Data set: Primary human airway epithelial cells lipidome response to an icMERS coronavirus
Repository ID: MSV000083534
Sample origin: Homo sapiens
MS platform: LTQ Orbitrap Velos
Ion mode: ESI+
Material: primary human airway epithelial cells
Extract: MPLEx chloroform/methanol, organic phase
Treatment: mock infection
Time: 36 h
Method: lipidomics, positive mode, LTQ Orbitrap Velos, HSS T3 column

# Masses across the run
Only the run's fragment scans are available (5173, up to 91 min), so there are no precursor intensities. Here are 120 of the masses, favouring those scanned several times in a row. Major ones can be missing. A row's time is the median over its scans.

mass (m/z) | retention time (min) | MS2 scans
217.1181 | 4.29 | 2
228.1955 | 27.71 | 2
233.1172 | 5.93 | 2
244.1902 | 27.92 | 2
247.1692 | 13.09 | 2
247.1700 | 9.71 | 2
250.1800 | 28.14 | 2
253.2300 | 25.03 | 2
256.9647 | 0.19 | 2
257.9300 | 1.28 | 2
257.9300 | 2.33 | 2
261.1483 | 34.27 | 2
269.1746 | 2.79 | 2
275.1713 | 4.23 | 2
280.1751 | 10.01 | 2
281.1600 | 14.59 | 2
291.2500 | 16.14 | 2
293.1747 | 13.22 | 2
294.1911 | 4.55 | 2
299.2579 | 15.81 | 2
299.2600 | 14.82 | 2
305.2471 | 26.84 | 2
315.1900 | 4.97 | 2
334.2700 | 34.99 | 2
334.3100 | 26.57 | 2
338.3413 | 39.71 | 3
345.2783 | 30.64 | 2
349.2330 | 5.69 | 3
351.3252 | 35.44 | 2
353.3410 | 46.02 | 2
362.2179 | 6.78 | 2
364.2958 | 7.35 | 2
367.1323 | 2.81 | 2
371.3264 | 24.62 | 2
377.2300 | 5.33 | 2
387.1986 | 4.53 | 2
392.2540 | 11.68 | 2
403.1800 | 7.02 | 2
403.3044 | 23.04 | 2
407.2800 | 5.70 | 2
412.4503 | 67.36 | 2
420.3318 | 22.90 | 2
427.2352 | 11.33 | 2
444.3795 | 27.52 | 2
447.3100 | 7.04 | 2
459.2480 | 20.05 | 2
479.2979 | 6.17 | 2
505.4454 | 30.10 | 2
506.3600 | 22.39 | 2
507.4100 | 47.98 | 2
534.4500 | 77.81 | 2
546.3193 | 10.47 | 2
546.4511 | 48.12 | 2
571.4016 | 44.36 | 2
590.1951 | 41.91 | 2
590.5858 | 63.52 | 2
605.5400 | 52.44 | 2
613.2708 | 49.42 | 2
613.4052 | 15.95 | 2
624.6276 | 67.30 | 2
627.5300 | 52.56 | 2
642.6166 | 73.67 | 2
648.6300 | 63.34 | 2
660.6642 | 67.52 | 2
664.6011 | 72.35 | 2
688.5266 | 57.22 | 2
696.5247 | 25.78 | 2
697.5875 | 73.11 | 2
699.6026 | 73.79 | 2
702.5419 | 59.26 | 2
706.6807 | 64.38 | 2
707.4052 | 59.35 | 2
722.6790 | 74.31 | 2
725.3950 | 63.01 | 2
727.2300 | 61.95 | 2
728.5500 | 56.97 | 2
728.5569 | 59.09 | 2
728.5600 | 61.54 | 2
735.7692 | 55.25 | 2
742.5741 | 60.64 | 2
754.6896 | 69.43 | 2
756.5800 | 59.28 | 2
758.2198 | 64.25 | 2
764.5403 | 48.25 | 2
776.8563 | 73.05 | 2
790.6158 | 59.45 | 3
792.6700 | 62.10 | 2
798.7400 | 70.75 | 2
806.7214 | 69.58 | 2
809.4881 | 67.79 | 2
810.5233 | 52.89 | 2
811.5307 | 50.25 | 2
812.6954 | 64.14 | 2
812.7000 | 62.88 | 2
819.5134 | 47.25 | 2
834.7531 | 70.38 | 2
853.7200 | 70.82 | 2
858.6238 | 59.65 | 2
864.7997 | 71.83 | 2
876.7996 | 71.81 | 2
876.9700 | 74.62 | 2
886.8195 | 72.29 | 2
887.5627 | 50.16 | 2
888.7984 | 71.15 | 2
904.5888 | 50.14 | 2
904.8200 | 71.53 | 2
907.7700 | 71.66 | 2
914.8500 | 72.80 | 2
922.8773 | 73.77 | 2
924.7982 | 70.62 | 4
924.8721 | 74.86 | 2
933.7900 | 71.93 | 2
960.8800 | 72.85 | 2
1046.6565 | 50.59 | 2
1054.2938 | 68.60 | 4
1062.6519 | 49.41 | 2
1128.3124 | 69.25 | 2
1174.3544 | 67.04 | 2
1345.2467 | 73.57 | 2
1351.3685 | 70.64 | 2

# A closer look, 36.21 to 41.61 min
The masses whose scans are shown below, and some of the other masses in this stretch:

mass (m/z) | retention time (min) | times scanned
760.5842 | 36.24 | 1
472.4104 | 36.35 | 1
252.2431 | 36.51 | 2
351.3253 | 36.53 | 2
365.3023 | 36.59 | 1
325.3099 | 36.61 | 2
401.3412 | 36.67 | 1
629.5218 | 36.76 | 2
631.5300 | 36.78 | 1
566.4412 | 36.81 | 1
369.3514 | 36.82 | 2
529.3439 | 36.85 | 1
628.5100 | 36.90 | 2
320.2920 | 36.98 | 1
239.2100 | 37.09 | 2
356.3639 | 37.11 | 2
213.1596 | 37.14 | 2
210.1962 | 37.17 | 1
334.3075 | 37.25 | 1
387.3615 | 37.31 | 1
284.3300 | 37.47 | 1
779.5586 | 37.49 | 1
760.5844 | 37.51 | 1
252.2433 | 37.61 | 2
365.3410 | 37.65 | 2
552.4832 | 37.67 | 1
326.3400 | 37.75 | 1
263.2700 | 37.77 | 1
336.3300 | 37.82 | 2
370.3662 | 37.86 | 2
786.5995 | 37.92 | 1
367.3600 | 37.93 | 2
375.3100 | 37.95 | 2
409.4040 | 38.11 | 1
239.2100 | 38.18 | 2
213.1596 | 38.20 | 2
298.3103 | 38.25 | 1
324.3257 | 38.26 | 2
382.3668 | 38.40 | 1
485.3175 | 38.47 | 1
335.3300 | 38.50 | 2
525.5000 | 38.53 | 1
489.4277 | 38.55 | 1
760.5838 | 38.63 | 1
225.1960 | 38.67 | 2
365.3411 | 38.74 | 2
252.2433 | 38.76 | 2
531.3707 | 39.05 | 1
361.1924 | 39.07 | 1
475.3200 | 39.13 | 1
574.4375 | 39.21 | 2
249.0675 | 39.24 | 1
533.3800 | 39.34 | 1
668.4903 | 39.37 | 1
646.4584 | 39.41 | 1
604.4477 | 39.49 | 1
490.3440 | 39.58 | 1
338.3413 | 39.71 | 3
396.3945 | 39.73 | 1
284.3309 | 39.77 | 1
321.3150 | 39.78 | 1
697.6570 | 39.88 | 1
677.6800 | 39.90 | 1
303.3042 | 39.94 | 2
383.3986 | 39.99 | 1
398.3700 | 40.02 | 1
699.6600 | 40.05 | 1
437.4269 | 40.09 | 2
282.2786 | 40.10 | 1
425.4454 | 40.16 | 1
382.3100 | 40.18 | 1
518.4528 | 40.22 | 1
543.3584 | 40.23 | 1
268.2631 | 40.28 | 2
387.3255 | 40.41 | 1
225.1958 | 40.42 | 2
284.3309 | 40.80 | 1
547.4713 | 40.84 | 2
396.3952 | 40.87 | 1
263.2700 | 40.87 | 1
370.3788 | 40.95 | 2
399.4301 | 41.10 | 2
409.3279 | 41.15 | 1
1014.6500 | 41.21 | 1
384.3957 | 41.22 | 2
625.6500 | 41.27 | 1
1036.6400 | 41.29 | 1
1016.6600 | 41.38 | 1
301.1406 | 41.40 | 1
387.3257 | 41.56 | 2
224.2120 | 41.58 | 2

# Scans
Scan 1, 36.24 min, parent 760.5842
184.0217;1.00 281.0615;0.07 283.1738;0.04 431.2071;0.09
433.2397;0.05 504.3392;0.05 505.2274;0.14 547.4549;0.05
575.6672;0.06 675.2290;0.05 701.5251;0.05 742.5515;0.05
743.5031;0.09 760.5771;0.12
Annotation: Ion formula probably C42H83NO8P+.

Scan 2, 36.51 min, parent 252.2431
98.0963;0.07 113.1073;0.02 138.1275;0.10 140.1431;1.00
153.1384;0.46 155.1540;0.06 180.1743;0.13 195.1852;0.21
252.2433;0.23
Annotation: Likely formula C15H29N3 ([M+H]+, ion C15H30N3+). (p = 0.98).
Peak formulas, by exact mass: 98.0963 C6H12N+; 138.1275 C9H16N+; 140.1431 C9H18N+; 153.1384 C9H17N2+ (loss of C6H13N); 155.1540 C9H19N2+ (loss of C6H11N); 180.1743 C12H22N+ (loss of C3H8N2); 195.1852 C12H23N2+ (loss of C3H7N); 252.2433 precursor

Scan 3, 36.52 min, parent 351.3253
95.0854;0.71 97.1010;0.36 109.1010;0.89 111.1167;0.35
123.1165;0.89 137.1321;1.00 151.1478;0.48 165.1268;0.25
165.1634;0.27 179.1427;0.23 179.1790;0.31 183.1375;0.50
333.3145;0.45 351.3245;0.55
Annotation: Composition C23H43O2+; not identified further. (p = 0.98).
Peak formulas, by exact mass: 95.0854 C7H11+; 97.1010 C7H13+; 109.1010 C8H13+; 111.1167 C8H15+; 123.1165 C9H15+; 137.1321 C10H17+; 151.1478 C11H19+; 165.1268 C11H17O+; 165.1634 C12H21+; 179.1427 C12H19O+; 179.1790 C13H23+; 183.1375 C11H19O2+; 333.3145 C23H41O+ (loss of H2O); 351.3245 precursor

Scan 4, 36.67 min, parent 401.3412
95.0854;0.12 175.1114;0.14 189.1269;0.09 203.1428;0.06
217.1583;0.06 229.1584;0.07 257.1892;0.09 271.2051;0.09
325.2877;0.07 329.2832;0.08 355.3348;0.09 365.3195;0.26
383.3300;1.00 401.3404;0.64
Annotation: Composition C27H45O2+; not identified further. (p = 1.00). Class: Steroids and steroid derivatives.
Peak formulas, by exact mass: 95.0854 C7H11+; 175.1114 C12H15O+; 189.1269 C13H17O+; 203.1428 C14H19O+; 217.1583 C15H21O+; 229.1584 C16H21O+; 257.1892 C18H25O+; 271.2051 C19H27O+; 325.2877 C24H37+ (loss of C3H8O2); 329.2832 C23H37O+ (loss of C4H8O); 355.3348 C26H43+ (loss of CH2O2); 365.3195 C27H41+ (loss of 2 H2O); 383.3300 C27H43O+ (loss of H2O); 401.3404 precursor

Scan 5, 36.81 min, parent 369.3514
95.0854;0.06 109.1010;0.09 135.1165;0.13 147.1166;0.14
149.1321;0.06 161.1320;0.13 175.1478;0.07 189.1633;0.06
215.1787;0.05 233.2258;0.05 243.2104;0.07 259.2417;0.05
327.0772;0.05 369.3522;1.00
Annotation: Composition C27H45+; not identified further. (p = 1.00). Class: Steroids and steroid derivatives.
Peak formulas, by exact mass: 95.0854 C7H11+; 109.1010 C8H13+; 135.1165 C10H15+; 147.1166 C11H15+; 149.1321 C11H17+; 161.1320 C12H17+; 175.1478 C13H19+; 189.1633 C14H21+; 215.1787 C16H23+; 233.2258 C17H29+; 243.2104 C18H27+; 259.2417 C19H31+; 369.3522 precursor

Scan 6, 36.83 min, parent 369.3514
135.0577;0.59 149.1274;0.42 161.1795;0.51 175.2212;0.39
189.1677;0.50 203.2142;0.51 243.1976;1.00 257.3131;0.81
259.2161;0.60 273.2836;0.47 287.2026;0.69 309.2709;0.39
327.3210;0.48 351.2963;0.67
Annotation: Composition C27H45+; not identified further. This scan alone may not settle the call. Some main peaks are unassigned, so the spectrum may be mixed.

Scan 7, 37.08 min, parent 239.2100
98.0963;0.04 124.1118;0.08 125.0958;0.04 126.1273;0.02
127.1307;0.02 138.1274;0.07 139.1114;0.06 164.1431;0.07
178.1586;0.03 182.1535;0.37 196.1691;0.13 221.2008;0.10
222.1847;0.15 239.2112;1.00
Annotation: Composition C14H27N2O+; not identified further. (p = 0.95).
Peak formulas, by exact mass: 98.0963 C6H12N+; 124.1118 C8H14N+; 125.0958 C8H13O+; 126.1273 C8H16N+; 138.1274 C9H16N+; 139.1114 C9H15O+; 164.1431 C11H18N+ (loss of C3H9NO); 178.1586 C12H20N+ (loss of C2H7NO); 182.1535 C11H20NO+ (loss of C3H7N); 196.1691 C12H22NO+ (loss of C2H5N); 221.2008 C14H25N2+ (loss of H2O); 222.1847 C14H24NO+ (loss of NH3); 239.2112 precursor

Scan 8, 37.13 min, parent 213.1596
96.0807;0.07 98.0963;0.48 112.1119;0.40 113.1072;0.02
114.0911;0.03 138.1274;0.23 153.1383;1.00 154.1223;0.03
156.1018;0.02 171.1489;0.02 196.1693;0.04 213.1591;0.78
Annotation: Likely formula C11H20N2O2 ([M+H]+, ion C11H21N2O2+). (p = 0.90).
Peak formulas, by exact mass: 96.0807 C6H10N+; 98.0963 C6H12N+; 112.1119 C7H14N+; 138.1274 C9H16N+ (loss of C2H5NO2); 153.1383 C9H17N2+ (loss of C2H4O2); 213.1591 precursor

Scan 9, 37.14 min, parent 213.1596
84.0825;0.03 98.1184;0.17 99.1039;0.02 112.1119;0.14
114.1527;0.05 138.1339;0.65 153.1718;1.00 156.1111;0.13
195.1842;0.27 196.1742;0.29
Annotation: Composition C11H21N2O2+; not identified further. This scan alone may not settle the call. Some main peaks are unassigned, so the spectrum may be mixed.

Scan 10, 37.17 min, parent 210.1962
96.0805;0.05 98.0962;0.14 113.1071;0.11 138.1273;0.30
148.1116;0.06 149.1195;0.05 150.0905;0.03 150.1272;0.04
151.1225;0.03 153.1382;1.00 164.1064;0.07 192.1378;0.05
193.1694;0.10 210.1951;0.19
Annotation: Likely formula C12H23N3 ([M+H]+, ion C12H24N3+). (p = 0.85).
Peak formulas, by exact mass: 96.0805 C6H10N+; 98.0962 C6H12N+; 113.1071 C6H13N2+ (loss of C6H11N); 138.1273 C9H16N+ (loss of C3H8N2); 153.1382 C9H17N2+ (loss of C3H7N); 193.1694 C12H21N2+ (loss of NH3); 210.1951 precursor

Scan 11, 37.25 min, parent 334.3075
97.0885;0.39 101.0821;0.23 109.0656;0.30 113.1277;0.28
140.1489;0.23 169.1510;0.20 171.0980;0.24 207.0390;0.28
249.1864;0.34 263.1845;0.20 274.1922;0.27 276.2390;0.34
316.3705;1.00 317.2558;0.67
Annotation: No confident formula. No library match.

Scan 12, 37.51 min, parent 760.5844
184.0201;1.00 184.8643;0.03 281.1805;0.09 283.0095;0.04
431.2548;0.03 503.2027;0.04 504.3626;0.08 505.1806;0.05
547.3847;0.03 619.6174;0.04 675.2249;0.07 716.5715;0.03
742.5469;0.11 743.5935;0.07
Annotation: Ion formula probably C42H83NO8P+.

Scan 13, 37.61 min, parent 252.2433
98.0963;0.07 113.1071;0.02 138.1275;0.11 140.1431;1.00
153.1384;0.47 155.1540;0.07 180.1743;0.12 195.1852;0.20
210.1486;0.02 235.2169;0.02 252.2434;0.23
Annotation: Likely formula C15H29N3 ([M+H]+, ion C15H30N3+). (p = 0.98).
Peak formulas, by exact mass: 98.0963 C6H12N+; 138.1275 C9H16N+; 140.1431 C9H18N+; 153.1384 C9H17N2+ (loss of C6H13N); 155.1540 C9H19N2+ (loss of C6H11N); 180.1743 C12H22N+ (loss of C3H8N2); 195.1852 C12H23N2+ (loss of C3H7N); 252.2434 precursor

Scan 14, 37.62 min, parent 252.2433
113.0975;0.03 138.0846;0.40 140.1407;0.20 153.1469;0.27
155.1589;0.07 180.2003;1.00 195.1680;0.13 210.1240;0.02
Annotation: Composition C15H30N3+; not identified further. This scan alone may not settle the call. Some main peaks are unassigned, so the spectrum may be mixed.

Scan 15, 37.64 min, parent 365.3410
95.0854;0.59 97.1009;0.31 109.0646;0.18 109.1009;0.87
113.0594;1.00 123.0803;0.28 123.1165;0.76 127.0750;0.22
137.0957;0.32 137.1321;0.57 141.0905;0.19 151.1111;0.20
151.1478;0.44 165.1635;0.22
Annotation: Composition C24H45O2+; not identified further. (p = 0.96).
Peak formulas, by exact mass: 95.0854 C7H11+; 97.1009 C7H13+; 109.0646 C7H9O+; 109.1009 C8H13+; 113.0594 C6H9O2+; 123.0803 C8H11O+; 123.1165 C9H15+; 127.0750 C7H11O2+; 137.0957 C9H13O+; 137.1321 C10H17+; 141.0905 C8H13O2+; 151.1111 C10H15O+; 151.1478 C11H19+; 165.1635 C12H21+

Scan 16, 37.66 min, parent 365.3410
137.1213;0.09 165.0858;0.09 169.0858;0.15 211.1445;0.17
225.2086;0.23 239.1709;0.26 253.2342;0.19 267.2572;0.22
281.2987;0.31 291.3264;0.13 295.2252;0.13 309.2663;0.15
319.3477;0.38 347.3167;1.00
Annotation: Composition C24H45O2+; not identified further. This scan alone may not settle the call. Some main peaks are unassigned, so the spectrum may be mixed.

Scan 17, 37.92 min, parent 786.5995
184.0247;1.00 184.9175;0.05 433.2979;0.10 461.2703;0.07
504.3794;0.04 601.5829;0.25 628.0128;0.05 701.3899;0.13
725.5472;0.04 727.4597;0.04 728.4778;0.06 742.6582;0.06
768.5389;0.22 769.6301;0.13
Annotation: Ion formula probably C44H85NO8P+.

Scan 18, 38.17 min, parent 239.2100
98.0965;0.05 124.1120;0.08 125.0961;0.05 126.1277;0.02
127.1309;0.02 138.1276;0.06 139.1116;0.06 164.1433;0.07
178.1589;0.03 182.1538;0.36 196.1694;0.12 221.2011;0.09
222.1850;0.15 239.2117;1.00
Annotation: Composition C14H27N2O+; not identified further. (p = 0.95).
Peak formulas, by exact mass: 98.0965 C6H12N+; 124.1120 C8H14N+; 125.0961 C8H13O+; 126.1277 C8H16N+; 138.1276 C9H16N+; 139.1116 C9H15O+; 164.1433 C11H18N+ (loss of C3H9NO); 178.1589 C12H20N+ (loss of C2H7NO); 182.1538 C11H20NO+ (loss of C3H7N); 196.1694 C12H22NO+ (loss of C2H5N); 221.2011 C14H25N2+ (loss of H2O); 222.1850 C14H24NO+ (loss of NH3); 239.2117 precursor

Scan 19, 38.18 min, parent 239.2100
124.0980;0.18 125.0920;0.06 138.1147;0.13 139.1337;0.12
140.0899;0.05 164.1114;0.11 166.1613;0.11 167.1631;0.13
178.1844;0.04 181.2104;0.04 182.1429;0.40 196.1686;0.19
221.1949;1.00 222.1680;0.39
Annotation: Composition C14H27N2O+; not identified further. This scan alone may not settle the call. Some main peaks are unassigned, so the spectrum may be mixed.

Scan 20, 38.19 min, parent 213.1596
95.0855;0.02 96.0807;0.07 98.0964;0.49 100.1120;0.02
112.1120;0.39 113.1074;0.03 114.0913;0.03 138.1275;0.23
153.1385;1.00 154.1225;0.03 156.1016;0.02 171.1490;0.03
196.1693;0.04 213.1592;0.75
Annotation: Likely formula C11H20N2O2 ([M+H]+, ion C11H21N2O2+). (p = 0.90).
Peak formulas, by exact mass: 96.0807 C6H10N+; 98.0964 C6H12N+; 112.1120 C7H14N+; 138.1275 C9H16N+ (loss of C2H5NO2); 153.1385 C9H17N2+ (loss of C2H4O2); 213.1592 precursor

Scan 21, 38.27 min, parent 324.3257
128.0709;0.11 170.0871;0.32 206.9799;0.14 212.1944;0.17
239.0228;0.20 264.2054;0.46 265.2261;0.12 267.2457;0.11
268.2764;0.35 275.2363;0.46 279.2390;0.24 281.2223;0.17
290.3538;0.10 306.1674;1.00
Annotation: Ion formula probably C21H42NO+. This scan alone may not settle the call.

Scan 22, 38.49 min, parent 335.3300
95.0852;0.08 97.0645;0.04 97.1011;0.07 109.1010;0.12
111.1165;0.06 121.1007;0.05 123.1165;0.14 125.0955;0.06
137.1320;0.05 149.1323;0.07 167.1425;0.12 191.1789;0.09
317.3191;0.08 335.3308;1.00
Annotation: Composition C23H43O+; not identified further. (p = 1.00).
Peak formulas, by exact mass: 95.0852 C7H11+; 97.0645 C6H9O+; 97.1011 C7H13+; 109.1010 C8H13+; 111.1165 C8H15+; 121.1007 C9H13+; 123.1165 C9H15+; 125.0955 C8H13O+; 137.1320 C10H17+; 149.1323 C11H17+; 167.1425 C11H19O+; 191.1789 C14H23+; 317.3191 C23H41+ (loss of H2O); 335.3308 precursor

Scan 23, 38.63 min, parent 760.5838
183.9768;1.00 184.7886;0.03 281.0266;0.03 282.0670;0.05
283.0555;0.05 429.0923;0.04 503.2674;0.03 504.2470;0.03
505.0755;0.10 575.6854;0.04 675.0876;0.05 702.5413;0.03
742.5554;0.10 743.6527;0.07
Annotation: Composition C42H83NO8P+; not identified further. (p = 0.93)

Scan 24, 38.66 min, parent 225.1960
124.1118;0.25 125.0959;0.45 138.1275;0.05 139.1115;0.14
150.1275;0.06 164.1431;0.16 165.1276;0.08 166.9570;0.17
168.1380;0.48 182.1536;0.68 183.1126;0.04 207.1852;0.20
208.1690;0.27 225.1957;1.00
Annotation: Likely formula C13H24N2O ([M+H]+, ion C13H25N2O+). (p = 0.77).
Peak formulas, by exact mass: 124.1118 C8H14N+; 125.0959 C8H13O+; 138.1275 C9H16N+ (loss of C4H9NO); 139.1115 C9H15O+ (loss of C4H10N2); 150.1275 C10H16N+ (loss of C3H9NO); 164.1431 C11H18N+ (loss of C2H7NO); 165.1276 C11H17O+ (loss of C2H8N2); 168.1380 C10H18NO+ (loss of C3H7N); 182.1536 C11H20NO+ (loss of C2H5N); 207.1852 C13H23N2+ (loss of H2O); 208.1690 C13H22NO+ (loss of NH3); 225.1957 precursor

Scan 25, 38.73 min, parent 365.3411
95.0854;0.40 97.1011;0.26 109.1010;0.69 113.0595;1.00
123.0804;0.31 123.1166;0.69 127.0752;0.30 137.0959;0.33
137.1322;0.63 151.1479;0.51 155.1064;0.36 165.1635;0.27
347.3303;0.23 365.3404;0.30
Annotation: Composition C24H45O2+; not identified further. (p = 0.96).
Peak formulas, by exact mass: 95.0854 C7H11+; 97.1011 C7H13+; 109.1010 C8H13+; 113.0595 C6H9O2+; 123.0804 C8H11O+; 123.1166 C9H15+; 127.0752 C7H11O2+; 137.0959 C9H13O+; 137.1322 C10H17+; 151.1479 C11H19+; 155.1064 C9H15O2+; 165.1635 C12H21+; 347.3303 C24H43O+ (loss of H2O); 365.3404 precursor

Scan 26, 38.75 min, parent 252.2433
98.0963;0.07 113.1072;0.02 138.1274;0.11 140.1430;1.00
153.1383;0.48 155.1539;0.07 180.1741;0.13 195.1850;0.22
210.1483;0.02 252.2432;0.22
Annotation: Likely formula C15H29N3 ([M+H]+, ion C15H30N3+). (p = 0.98).
Peak formulas, by exact mass: 98.0963 C6H12N+; 138.1274 C9H16N+; 140.1430 C9H18N+; 153.1383 C9H17N2+ (loss of C6H13N); 155.1539 C9H19N2+ (loss of C6H11N); 180.1741 C12H22N+ (loss of C3H8N2); 195.1850 C12H23N2+ (loss of C3H7N); 252.2432 precursor

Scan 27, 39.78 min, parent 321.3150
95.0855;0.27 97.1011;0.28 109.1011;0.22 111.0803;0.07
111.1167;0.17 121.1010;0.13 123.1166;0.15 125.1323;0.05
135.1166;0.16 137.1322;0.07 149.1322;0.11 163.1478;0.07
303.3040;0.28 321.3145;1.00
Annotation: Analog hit: Lactobacillic acid | CCCCCCC1CC1CCCCCCCCCC(=O)O | [M+H-H2O]+ | delta +42.0470 | +C3H6. That gives C22H41O+.
Peak formulas, by exact mass: 95.0855 C7H11+; 97.1011 C7H13+; 109.1011 C8H13+; 111.0803 C7H11O+; 111.1167 C8H15+; 121.1010 C9H13+; 123.1166 C9H15+; 125.1323 C9H17+; 135.1166 C10H15+; 137.1322 C10H17+; 149.1322 C11H17+; 163.1478 C12H19+; 303.3040 C22H39+ (loss of H2O); 321.3145 precursor

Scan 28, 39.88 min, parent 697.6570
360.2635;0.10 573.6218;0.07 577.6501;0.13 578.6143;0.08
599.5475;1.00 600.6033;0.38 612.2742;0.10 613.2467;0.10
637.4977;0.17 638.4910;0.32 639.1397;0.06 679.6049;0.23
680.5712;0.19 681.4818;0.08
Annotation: [2M+Na]+ of FA 22:1 amide, C22H43NO. This ion alone may not settle the call. (p = 0.92).
Peak formulas, by exact mass: 599.5475 C37H72N2NaO2+ (loss of C7H14); 600.6033 C39H79NNaO+ (loss of C5H7NO)

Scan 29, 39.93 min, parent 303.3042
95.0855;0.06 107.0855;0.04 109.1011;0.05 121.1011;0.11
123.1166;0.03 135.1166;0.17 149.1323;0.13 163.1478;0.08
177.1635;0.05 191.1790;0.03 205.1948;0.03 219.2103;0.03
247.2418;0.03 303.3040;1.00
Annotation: Composition C22H39+; not identified further. (p = 1.00).
Possible structures for C22H38 [M+H]+ (probability): CCC=CCC=CCC=CCC=CCCCCCCCCC (in silico) (11%); not listed (89%)
Peak formulas, by exact mass: 95.0855 C7H11+; 107.0855 C8H11+; 109.1011 C8H13+; 121.1011 C9H13+; 123.1166 C9H15+; 135.1166 C10H15+; 149.1323 C11H17+; 163.1478 C12H19+; 177.1635 C13H21+; 191.1790 C14H23+; 205.1948 C15H25+ (loss of C7H14); 219.2103 C16H27+ (loss of C6H12); 247.2418 C18H31+ (loss of C4H8); 303.3040 precursor

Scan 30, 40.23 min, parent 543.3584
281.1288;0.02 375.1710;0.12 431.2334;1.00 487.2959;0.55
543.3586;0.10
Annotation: Likely formula C33H51O4P ([M+H]+, ion C33H52O4P+). (p = 0.91).
Possible structures for C33H51O4P [M+H]+ (probability): CCC(C)OP1(=O)Oc2c(cc(C(C)(C)C)cc2C(C)(C)C)Cc2cc(C(C)(C)C)cc(C(C)(C)C)c2O1 (12%); not listed (88%)
Peak formulas, by exact mass: 375.1710 C21H28O4P+; 431.2334 C25H36O4P+; 487.2959 C29H44O4P+ (loss of C4H8); 543.3586 precursor

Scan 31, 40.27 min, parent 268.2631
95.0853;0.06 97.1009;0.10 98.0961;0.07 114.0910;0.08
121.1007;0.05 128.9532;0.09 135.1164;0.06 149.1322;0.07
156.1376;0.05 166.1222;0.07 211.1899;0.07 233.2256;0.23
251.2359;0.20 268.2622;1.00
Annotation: A weak lead: FA 17:1 amide, C17H33NO, [M+H]+. (p = 0.69).
Peak formulas, by exact mass: 95.0853 C7H11+; 97.1009 C7H13+; 98.0961 C6H12N+; 114.0910 C6H12NO+; 121.1007 C9H13+; 135.1164 C10H15+; 156.1376 C9H18NO+; 233.2256 C17H29+ (loss of H2O + NH3); 251.2359 C17H31O+ (loss of NH3); 268.2622 precursor

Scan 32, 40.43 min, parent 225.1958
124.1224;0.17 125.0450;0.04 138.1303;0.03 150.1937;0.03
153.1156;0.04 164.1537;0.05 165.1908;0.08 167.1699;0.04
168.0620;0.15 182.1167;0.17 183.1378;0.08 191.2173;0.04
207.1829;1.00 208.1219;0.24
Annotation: Composition C13H25N2O+; not identified further. This scan alone may not settle the call.

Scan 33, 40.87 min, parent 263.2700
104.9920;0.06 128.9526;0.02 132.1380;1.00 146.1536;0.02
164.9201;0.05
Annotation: Ion formula probably C14H35N2O2+. (p = 0.74).
Peak formulas, by exact mass: 132.1380 C7H18NO+

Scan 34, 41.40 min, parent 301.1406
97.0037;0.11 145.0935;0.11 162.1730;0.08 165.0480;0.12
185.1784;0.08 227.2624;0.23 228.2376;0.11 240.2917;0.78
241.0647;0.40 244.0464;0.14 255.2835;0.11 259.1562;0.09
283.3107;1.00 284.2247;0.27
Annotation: Ion formula probably C16H22NaO4+.

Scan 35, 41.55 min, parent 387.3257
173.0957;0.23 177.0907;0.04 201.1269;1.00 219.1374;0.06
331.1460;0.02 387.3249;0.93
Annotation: Ion formula probably C26H43O2+. (p = 0.64).
Peak formulas, by exact mass: 173.0957 C12H13O+; 201.1269 C14H17O+; 219.1374 C14H19O2+; 387.3249 precursor

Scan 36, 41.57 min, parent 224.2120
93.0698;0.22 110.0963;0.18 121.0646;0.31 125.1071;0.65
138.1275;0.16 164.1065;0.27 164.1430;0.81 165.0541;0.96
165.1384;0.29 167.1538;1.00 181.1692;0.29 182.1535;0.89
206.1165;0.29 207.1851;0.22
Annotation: Likely formula C13H25N3 ([M+H]+, ion C13H26N3+). (p = 0.84).
Possible structures for C13H25N3 [M+H]+ (probability): CC(C)C1N2CC3(C)CN1CC(C)(C2)C3N (11%); not listed (89%)
Peak formulas, by exact mass: 93.0698 C7H9+; 110.0963 C7H12N+; 125.1071 C7H13N2+ (loss of C6H13N); 138.1275 C9H16N+ (loss of C4H10N2); 164.1430 C11H18N+ (loss of C2H8N2); 165.1384 C10H17N2+ (loss of C3H9N); 167.1538 C10H19N2+ (loss of C3H7N); 181.1692 C11H21N2+ (loss of C2H5N); 207.1851 C13H23N2+ (loss of NH3)

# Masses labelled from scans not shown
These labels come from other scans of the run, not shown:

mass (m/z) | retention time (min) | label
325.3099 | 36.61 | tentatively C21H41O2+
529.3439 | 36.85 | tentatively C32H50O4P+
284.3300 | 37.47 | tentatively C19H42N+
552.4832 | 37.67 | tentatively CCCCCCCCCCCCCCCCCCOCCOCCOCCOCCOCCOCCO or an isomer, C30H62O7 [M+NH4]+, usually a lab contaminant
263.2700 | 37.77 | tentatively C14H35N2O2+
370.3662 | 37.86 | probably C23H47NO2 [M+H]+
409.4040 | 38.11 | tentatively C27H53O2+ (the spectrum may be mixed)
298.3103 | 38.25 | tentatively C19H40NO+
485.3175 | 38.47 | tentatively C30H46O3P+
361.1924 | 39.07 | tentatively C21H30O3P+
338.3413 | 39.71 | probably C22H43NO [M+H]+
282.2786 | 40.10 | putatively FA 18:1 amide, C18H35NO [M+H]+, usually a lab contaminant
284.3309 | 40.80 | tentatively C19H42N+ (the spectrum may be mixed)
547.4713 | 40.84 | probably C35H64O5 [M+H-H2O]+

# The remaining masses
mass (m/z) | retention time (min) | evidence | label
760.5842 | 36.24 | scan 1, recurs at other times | tentatively C42H83NO8P+ (perhaps background, or a peak's tail)
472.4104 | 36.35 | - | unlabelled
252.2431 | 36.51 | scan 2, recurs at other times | probably C15H29N3 [M+H]+ (perhaps background, or a peak's tail)
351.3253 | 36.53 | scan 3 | C23H43O2+
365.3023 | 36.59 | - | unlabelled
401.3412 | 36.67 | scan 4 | C27H45O2+
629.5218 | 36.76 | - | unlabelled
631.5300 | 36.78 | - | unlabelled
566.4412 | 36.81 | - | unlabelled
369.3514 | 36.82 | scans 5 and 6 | C27H45+
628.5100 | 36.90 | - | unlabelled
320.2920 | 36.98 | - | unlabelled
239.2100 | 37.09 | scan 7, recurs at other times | C14H27N2O+ (perhaps background, or a peak's tail)
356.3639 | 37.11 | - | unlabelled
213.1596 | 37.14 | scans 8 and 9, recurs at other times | probably C11H20N2O2 [M+H]+ (perhaps background, or a peak's tail)
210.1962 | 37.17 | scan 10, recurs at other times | probably C12H23N3 [M+H]+ (perhaps background, or a peak's tail)
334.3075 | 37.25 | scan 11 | unlabelled
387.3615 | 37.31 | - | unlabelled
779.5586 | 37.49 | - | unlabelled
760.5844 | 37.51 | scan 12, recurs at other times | tentatively C42H83NO8P+ (perhaps background, or a peak's tail)
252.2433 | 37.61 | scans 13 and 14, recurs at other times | probably C15H29N3 [M+H]+ (perhaps background, or a peak's tail)
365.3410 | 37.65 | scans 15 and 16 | C24H45O2+
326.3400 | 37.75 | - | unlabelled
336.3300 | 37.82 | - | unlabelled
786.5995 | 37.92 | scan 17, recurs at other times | tentatively C44H85NO8P+ (perhaps background, or a peak's tail)
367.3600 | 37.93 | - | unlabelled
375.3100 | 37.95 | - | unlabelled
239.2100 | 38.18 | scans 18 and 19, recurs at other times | C14H27N2O+ (perhaps background, or a peak's tail)
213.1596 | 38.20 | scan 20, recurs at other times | probably C11H20N2O2 [M+H]+ (perhaps background, or a peak's tail)
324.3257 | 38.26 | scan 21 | tentatively C21H42NO+
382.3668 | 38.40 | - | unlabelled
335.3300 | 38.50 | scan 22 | C23H43O+
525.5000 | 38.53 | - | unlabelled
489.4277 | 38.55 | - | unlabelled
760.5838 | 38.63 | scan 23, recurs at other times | C42H83NO8P+ (perhaps background, or a peak's tail)
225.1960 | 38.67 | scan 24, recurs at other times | probably C13H24N2O [M+H]+ (perhaps background, or a peak's tail)
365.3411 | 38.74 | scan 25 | C24H45O2+
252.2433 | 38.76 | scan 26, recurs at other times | probably C15H29N3 [M+H]+ (perhaps background, or a peak's tail)
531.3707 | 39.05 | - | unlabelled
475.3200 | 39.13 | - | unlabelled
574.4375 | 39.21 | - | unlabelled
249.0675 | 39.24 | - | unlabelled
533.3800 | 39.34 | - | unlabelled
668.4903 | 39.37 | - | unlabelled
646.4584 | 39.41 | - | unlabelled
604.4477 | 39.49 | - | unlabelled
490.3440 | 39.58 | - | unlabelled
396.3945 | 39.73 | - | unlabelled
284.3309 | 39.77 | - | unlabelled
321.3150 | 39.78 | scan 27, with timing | probably [M+H-NH3]+ of the molecule that gives 338.3413 (C22H43NO)
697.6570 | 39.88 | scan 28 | likely FA 22:1 amide, C22H43NO [2M+Na]+, usually a lab contaminant
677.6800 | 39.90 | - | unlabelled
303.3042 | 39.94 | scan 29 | C22H39+
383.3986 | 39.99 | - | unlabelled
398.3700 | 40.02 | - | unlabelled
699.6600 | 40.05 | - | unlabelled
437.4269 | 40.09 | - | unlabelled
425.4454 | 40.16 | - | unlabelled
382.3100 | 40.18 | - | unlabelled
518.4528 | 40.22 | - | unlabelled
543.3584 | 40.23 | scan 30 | probably C33H51O4P [M+H]+
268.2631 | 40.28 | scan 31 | tentatively FA 17:1 amide, C17H33NO [M+H]+, usually a lab contaminant
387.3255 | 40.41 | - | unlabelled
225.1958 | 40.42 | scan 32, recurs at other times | probably C13H25N2O+ (perhaps background, or a peak's tail)
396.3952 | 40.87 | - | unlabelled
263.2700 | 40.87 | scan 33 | tentatively C14H35N2O2+
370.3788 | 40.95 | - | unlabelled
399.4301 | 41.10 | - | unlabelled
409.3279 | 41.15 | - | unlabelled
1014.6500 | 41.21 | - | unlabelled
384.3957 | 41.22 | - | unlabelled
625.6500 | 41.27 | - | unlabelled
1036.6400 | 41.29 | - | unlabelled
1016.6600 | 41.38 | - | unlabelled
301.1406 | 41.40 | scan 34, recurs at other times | tentatively C16H22NaO4+ (perhaps background, or a peak's tail)
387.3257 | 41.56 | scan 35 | tentatively C26H43O2+
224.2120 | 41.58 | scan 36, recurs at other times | probably C13H25N3 [M+H]+ (perhaps background, or a peak's tail)

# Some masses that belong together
- At 39.71 min, 2 masses probably come from one molecule, C22H43NO: 338.3413 [M+H]+ and 321.3150 [M+H-NH3]+.